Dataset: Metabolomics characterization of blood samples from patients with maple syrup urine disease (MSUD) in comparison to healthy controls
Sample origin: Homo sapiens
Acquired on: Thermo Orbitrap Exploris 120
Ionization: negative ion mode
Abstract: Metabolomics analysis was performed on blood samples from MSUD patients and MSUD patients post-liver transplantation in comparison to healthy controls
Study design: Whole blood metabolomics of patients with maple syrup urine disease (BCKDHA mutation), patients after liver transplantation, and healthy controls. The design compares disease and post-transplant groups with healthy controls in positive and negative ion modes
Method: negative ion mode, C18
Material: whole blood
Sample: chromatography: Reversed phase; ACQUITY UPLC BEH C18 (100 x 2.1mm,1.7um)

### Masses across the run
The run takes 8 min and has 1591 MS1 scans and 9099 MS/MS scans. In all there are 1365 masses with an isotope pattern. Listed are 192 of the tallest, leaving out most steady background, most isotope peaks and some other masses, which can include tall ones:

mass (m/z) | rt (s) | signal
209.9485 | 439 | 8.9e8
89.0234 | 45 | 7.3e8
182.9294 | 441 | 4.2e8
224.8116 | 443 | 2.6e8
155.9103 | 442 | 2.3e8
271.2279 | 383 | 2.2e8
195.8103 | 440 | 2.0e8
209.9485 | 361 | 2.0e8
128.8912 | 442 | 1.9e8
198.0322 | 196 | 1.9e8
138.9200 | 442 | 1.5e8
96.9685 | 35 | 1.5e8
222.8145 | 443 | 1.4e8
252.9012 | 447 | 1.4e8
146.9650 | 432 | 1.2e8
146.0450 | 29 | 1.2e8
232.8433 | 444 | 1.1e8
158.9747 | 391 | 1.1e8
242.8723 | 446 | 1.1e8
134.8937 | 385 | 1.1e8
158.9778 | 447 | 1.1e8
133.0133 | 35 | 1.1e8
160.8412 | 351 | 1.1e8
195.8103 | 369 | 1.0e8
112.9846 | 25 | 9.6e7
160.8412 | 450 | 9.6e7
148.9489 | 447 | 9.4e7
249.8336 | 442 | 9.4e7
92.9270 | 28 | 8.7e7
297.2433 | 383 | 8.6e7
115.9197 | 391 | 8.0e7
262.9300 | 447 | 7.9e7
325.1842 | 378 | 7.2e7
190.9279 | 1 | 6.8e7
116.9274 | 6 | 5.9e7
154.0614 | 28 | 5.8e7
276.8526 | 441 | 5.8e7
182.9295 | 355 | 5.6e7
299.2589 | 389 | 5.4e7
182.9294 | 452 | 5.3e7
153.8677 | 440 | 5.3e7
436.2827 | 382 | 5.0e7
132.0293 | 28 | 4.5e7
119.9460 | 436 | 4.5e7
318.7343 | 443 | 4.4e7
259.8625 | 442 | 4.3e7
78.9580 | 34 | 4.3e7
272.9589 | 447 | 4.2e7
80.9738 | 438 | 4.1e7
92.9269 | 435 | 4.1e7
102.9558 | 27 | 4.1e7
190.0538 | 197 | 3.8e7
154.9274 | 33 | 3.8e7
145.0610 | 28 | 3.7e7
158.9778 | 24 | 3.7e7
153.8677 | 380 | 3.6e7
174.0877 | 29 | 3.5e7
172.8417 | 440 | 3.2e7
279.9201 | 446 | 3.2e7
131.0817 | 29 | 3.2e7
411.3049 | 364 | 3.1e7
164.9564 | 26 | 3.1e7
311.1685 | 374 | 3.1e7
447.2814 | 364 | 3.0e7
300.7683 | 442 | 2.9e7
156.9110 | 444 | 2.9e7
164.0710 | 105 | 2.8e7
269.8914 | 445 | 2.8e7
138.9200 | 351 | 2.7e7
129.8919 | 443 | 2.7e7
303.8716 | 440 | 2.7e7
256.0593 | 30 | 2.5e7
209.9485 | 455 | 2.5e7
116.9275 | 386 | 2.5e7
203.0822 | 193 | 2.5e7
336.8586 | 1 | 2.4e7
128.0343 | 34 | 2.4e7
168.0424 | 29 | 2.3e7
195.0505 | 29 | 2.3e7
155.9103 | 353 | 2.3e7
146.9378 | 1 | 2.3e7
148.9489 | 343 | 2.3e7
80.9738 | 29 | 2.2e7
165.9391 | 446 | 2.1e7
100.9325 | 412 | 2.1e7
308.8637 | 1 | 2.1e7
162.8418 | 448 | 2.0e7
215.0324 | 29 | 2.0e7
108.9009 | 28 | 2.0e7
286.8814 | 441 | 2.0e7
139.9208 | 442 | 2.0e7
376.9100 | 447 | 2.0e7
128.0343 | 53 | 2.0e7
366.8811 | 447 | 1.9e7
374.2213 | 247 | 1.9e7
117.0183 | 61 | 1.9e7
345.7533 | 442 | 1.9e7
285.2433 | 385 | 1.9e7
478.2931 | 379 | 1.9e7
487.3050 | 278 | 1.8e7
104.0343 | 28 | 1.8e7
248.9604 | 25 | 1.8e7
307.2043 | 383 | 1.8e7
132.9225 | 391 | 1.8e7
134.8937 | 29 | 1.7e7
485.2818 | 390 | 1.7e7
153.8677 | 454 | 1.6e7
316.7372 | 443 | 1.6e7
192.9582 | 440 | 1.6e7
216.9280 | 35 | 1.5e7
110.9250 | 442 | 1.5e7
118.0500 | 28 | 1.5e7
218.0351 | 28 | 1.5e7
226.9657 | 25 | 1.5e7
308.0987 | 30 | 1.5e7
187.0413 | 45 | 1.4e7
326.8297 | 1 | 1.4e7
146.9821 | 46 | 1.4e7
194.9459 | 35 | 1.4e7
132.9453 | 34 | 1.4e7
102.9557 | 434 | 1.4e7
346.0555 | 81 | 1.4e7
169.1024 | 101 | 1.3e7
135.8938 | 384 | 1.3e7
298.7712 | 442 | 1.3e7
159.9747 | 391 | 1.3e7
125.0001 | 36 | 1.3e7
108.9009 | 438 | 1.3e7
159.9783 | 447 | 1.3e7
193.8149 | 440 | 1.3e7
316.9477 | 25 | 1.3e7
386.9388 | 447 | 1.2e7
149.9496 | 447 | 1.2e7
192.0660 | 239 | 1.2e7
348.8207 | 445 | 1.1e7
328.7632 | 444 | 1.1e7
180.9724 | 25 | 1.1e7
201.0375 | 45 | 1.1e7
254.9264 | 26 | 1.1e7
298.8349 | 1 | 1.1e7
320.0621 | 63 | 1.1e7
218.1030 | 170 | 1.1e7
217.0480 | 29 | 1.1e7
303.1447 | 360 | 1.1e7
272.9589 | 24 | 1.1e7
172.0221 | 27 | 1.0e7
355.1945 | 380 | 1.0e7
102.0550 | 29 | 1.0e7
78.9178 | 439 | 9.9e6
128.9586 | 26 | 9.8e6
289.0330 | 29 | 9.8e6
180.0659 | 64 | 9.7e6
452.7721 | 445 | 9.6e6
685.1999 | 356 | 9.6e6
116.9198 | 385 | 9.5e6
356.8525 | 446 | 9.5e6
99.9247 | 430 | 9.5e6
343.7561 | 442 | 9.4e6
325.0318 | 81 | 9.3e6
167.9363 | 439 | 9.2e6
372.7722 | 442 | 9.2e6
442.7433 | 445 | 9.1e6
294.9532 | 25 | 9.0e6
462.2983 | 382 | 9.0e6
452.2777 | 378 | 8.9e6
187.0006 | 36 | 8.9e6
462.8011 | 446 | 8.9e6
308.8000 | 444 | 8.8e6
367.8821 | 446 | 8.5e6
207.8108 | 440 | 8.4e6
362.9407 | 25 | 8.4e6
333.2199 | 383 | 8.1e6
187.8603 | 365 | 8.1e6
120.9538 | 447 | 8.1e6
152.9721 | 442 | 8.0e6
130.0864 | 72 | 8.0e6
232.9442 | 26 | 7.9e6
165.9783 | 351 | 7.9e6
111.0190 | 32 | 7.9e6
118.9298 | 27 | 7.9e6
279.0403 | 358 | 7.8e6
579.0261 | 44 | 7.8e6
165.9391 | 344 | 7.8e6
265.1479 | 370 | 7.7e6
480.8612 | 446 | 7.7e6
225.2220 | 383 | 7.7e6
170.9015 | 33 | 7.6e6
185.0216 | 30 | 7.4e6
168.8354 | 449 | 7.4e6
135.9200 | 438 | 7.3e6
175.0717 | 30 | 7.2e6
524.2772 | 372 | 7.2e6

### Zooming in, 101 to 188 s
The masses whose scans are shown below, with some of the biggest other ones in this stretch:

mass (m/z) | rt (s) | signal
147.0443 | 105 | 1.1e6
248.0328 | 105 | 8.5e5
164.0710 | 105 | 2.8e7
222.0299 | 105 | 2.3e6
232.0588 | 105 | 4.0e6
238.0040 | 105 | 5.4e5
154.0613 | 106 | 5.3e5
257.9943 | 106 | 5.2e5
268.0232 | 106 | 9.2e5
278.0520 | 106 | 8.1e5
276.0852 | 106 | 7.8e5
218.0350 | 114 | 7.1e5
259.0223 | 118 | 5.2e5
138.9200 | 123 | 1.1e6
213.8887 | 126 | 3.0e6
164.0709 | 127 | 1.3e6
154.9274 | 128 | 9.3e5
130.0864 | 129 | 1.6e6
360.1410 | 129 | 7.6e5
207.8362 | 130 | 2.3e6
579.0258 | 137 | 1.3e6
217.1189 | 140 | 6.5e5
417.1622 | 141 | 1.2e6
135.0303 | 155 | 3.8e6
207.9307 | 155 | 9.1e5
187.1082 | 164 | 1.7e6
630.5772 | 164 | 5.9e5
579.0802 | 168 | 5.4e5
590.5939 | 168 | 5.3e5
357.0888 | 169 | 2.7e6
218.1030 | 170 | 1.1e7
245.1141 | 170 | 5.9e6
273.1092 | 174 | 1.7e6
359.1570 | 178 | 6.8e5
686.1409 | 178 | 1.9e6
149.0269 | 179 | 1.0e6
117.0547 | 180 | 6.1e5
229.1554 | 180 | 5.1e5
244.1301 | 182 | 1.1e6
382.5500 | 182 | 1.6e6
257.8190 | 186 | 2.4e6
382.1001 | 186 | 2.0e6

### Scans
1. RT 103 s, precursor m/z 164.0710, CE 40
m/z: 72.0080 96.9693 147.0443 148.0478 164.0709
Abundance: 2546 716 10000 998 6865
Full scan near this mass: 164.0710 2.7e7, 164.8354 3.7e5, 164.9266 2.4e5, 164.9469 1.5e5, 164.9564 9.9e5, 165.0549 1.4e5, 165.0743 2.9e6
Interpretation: [M-H]-, C9H11NO2, NC(Cc1ccccc1)C(=O)O, Phenylalanine [level 2] Isomers are not excluded. Compound class: Carboxylic acids and derivatives.
Peaks:
  m/z 72.0080 C2H2NO2- loss of C7H8
  m/z 147.0443 C9H7O2- loss of NH3
  m/z 164.0709 C9H10NO2- precursor

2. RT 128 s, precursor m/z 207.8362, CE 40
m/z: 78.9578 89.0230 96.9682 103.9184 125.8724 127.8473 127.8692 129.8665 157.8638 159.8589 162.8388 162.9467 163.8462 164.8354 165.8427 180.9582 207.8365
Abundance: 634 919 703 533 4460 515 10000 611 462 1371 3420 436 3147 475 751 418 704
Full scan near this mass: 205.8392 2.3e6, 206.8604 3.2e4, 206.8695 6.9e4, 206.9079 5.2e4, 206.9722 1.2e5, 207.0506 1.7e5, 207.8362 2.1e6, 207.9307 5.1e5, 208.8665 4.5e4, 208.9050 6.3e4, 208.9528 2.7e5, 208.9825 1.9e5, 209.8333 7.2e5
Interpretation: Likely inorganic or metal-containing ion.

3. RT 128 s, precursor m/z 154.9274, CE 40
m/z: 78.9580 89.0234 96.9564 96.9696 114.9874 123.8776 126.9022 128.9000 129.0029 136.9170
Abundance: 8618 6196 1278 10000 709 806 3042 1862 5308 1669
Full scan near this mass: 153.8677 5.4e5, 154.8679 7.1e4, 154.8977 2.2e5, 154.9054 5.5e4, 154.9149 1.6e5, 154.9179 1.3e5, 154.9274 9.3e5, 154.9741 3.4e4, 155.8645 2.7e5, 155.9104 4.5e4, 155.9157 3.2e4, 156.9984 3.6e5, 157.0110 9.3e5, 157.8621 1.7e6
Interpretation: Likely inorganic or metal-containing ion.

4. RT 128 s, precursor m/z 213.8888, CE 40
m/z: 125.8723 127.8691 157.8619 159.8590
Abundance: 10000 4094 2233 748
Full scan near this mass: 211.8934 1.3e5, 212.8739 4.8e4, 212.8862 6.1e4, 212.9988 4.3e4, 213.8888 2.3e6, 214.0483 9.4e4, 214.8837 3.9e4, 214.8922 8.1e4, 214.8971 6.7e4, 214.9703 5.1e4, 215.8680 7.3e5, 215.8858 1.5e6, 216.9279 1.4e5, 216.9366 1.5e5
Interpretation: Likely inorganic or metal-containing ion.

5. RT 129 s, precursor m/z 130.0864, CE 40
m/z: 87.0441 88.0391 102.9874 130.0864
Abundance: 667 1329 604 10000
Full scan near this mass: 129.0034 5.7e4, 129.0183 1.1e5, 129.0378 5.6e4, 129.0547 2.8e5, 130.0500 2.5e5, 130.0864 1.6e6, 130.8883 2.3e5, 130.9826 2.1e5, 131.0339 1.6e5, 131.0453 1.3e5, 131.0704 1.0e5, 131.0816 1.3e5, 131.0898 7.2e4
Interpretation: Likely formula C6H13NO2 ([M-H]-, ion C6H12NO2-).
Peaks:
  m/z 87.0441 C4H7O2- loss of C2H5N
  m/z 88.0391 C3H6NO2- loss of C3H6
  m/z 130.0864 C6H12NO2- precursor

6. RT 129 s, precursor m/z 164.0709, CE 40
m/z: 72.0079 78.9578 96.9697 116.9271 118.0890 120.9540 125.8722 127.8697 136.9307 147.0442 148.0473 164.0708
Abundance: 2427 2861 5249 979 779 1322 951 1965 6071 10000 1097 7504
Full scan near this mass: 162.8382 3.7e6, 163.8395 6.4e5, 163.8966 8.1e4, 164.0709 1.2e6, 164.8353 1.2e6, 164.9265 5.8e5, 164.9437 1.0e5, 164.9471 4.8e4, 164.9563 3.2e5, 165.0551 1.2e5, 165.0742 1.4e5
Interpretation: [M-H]- of C9H11NO2: Phenylalanine, NC(Cc1ccccc1)C(=O)O. The spectrum may be mixed.

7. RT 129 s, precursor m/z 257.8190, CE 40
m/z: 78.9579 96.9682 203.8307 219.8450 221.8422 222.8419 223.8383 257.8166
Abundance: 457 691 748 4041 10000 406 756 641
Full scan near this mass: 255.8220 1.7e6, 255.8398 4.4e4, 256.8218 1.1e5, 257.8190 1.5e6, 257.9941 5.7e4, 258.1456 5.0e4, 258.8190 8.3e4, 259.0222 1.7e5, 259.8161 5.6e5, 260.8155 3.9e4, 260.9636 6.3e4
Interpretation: Likely inorganic or metal-containing ion.

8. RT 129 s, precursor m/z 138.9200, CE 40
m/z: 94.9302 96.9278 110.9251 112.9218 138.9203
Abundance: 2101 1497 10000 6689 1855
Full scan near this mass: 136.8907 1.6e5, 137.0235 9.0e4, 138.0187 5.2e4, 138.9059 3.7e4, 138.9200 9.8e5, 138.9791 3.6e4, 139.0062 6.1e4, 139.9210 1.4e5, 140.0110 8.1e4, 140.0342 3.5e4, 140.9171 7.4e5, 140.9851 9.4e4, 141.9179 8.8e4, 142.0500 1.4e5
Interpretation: Likely inorganic or metal-containing ion.

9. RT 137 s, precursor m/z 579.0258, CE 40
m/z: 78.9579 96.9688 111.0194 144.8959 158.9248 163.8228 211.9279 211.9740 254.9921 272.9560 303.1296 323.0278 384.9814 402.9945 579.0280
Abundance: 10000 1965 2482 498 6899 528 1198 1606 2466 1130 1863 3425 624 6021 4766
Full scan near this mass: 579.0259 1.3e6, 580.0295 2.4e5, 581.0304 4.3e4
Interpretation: [M-H]- of Uridine 5'-diphosphoglucuronic acid (C15H22N2O18P2); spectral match. O=C(O)C1OC(OP(=O)(O)OP(=O)(O)OCC2OC(n3ccc(=O)[nH]c3=O)C(O)C2O)C(O)C(O)C1O Isomers are not excluded. Class: Nucleosides, nucleotides, and analogues / Pyrimidine nucleotides.
Peaks:
  m/z 78.9579 O3P-
  m/z 96.9688 H2O4P-
  m/z 111.0194 C4H3N2O2-
  m/z 323.0278 C7H17O10P2-
  m/z 402.9945 C14H13O10P2-
  m/z 579.0280 C15H21N2O18P2- precursor

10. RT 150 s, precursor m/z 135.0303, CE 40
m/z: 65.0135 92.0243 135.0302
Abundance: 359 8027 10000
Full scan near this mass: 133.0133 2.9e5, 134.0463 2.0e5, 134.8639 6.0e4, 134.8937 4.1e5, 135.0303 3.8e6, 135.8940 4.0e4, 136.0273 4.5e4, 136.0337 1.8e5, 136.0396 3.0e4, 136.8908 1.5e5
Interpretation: Ion formula C5H3N4O-; adduct and structure open.
Peaks:
  m/z 65.0135 C3HN2- loss of C2H2N2O
  m/z 92.0243 C4H2N3- loss of HNCO
  m/z 135.0302 C5H3N4O- precursor

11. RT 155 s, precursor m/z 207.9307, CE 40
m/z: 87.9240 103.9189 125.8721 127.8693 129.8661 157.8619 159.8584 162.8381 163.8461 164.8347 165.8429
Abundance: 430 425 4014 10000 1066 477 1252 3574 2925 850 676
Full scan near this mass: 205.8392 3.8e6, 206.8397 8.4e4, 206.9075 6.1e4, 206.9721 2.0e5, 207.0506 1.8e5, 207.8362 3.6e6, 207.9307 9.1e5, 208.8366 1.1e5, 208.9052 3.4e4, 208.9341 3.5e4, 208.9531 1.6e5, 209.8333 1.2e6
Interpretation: Likely inorganic or metal-containing ion. The spectrum may be mixed.

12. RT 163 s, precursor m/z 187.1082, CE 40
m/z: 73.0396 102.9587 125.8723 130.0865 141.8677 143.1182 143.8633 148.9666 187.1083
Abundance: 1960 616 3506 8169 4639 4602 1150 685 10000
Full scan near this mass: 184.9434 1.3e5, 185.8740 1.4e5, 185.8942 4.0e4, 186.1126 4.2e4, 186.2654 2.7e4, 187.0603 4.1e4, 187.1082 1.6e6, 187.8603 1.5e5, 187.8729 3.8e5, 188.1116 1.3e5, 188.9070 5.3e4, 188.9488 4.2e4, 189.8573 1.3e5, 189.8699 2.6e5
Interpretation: Likely formula C8H16N2O3 ([M-H]-, ion C8H15N2O3-). Class: Carboxylic acids and derivatives.
Possible structures for C8H16N2O3 [M-H]- (probability):
  0.38 Gly-Leu, CC(C)CC(NC(=O)CN)C(=O)O
  0.04 Gly-Ile, CCC(C)C(NC(=O)CN)C(=O)O
  0.58 none of these
Peaks:
  m/z 73.0396 C2H5N2O-
  m/z 130.0865 C6H12NO2- loss of C2H3NO
  m/z 143.1182 C7H15N2O- loss of CO2
  m/z 187.1083 C8H15N2O3- precursor

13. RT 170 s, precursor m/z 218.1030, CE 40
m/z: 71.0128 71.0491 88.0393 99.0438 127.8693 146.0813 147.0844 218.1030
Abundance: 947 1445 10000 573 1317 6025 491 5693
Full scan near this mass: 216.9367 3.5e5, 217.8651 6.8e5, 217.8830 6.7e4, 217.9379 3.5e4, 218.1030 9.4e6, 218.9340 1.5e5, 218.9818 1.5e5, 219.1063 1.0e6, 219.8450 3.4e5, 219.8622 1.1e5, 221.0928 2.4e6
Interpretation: pantothenic acid, C9H17NO5, [M-H]-, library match (level 2). SMILES CC(C)(CO)C(O)C(=O)NCCC(=O)O Isomers are not excluded. Class: Organic oxygen compounds > Organooxygen compounds.
Peaks:
  m/z 71.0128 C3H3O2-
  m/z 71.0491 C4H7O- (piece *C(C)(C)CO)
  m/z 88.0393 C3H6NO2-
  m/z 99.0438 C5H7O2-
  m/z 146.0813 C6H12NO3- (piece *NC(=O)C(O)C(C)(C)CO)
  m/z 218.1030 C9H16NO5- precursor

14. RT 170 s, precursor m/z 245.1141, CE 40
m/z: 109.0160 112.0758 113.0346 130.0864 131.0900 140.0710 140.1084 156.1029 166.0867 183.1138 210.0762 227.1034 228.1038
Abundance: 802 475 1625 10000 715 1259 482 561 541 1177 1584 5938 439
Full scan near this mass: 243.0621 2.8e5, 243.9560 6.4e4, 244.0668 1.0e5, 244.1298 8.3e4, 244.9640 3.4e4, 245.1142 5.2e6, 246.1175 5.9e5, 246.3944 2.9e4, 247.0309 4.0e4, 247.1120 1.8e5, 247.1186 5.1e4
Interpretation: Likely formula C10H18N2O5 ([M-H]-, ion C10H17N2O5-). Class: Carboxylic acids and derivatives.
Possible structures for C10H18N2O5 [M-H]- (probability):
  0.16 aspartylleucine, CC(C)CC(NC(=O)C(N)CC(=O)O)C(=O)O
  0.14 Asp-Ile, CCC(C)C(NC(=O)C(N)CC(=O)O)C(=O)O
  0.70 none of these
Peaks:
  m/z 112.0758 C6H10NO-
  m/z 113.0346 C4H5N2O2-
  m/z 130.0864 C6H12NO2-
  m/z 140.0710 C7H10NO2-
  m/z 166.0867 C9H12NO2- loss of CH5NO3
  m/z 210.0762 C10H12NO4- loss of H2O + NH3

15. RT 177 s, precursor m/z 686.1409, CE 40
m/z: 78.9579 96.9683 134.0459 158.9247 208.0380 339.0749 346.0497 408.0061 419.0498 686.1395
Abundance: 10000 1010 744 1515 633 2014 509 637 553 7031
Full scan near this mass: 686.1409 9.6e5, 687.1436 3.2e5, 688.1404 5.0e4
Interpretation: [M-H]- of C21H35N7O13P2S: 3'-Dephosphocoenzyme A, CC(C)(COP(=O)(O)OP(=O)(O)OCC1OC(n2cnc3c(N)ncnc32)C(O)C1O)C(O)C(=O)NCCC(=O)NCCS. Class: Purine nucleotides.
Possible structures for C21H35N7O13P2S [M-H]- (probability):
  0.97 3'-Dephosphocoenzyme A, CC(C)(COP(=O)(O)OP(=O)(O)OCC1OC(n2cnc3c(N)ncnc32)C(O)C1O)C(O)C(=O)NCCC(=O)NCCS
  0.03 none of these
Peaks:
  m/z 78.9579 O3P- metaphosphate
  m/z 96.9683 H2O4P- dihydrogen phosphate
  m/z 686.1395 C21H34N7O13P2S- precursor

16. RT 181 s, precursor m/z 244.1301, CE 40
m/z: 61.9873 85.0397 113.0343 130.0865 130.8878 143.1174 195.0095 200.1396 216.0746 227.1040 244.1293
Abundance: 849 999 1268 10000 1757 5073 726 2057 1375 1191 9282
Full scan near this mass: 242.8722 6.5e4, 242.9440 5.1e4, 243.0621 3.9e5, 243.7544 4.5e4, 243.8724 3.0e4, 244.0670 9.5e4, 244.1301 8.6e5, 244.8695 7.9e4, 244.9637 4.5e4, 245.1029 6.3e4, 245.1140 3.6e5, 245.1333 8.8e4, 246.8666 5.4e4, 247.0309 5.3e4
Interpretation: Likely formula C10H19N3O4 ([M-H]-, ion C10H18N3O4-). Class: Carboxylic acids and derivatives.
Possible structures for C10H19N3O4 [M-H]- (probability):
  0.10 Gly-Gly-Leu, CC(C)CC(NC(=O)CNC(=O)CN)C(=O)O
  0.04 Gly-Gly-Ile, CCC(C)C(NC(=O)CNC(=O)CN)C(=O)O
  0.86 none of these
Peaks:
  m/z 85.0397 C3H5N2O-
  m/z 113.0343 C4H5N2O2-
  m/z 130.0865 C6H12NO2-
  m/z 143.1174 C7H15N2O-
  m/z 200.1396 C9H18N3O2- loss of CO2
  m/z 244.1293 C10H18N3O4- precursor

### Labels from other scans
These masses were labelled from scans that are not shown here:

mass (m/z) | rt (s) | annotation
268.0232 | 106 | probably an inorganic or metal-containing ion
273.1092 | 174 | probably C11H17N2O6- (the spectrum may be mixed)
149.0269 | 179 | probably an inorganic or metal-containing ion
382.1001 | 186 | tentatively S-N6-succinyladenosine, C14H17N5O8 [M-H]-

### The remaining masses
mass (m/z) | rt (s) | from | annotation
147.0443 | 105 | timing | probably an in-source fragment of the molecule that gives 164.0710 (putatively Phenylalanine)
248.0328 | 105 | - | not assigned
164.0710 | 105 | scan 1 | putatively Phenylalanine, C9H11NO2 [M-H]-
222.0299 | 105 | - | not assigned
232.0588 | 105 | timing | probably [M-H+HCOONa]- of the molecule that gives 164.0710 (putatively Phenylalanine)
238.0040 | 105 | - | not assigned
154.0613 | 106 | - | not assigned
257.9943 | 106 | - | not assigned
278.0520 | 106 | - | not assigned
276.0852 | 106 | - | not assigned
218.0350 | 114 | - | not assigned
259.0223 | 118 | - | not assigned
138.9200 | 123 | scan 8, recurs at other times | probably an inorganic or metal-containing ion (perhaps background, or a peak's tail)
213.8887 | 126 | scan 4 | probably an inorganic or metal-containing ion
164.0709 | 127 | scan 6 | likely Phenylalanine, C9H11NO2 [M-H]- (the spectrum may be mixed)
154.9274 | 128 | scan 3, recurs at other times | probably an inorganic or metal-containing ion (perhaps background, or a peak's tail)
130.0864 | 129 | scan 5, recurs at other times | probably C6H13NO2 [M-H]- (perhaps background, or a peak's tail)
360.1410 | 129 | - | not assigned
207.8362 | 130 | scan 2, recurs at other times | probably an inorganic or metal-containing ion (perhaps background, or a peak's tail)
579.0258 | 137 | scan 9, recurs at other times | putatively Uridine 5'-diphosphoglucuronic acid or an isomer, C15H22N2O18P2 [M-H]- (perhaps background, or a peak's tail)
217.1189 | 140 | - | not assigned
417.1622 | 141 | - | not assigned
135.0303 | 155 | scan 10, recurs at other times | C5H3N4O- (perhaps background, or a peak's tail)
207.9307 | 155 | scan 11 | probably an inorganic or metal-containing ion
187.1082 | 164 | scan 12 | probably C8H16N2O3 [M-H]-
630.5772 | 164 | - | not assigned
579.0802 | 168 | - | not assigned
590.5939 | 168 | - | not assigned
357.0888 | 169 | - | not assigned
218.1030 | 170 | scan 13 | putatively pantothenic acid, C9H17NO5 [M-H]-
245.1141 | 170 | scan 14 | probably C10H18N2O5 [M-H]-
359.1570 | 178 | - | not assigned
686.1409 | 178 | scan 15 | 3'-Dephosphocoenzyme A, C21H35N7O13P2S [M-H]-
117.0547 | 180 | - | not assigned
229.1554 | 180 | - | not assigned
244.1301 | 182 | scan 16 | probably C10H19N3O4 [M-H]-
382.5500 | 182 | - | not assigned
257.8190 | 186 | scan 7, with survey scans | probably an isotope peak of 255.8220

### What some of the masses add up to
- At 105 s, 3 masses probably come from one molecule, putatively Phenylalanine (C9H11NO2): 164.0710 [M-H]-, 232.0588 [M-H+HCOONa]- and 147.0443 fragment.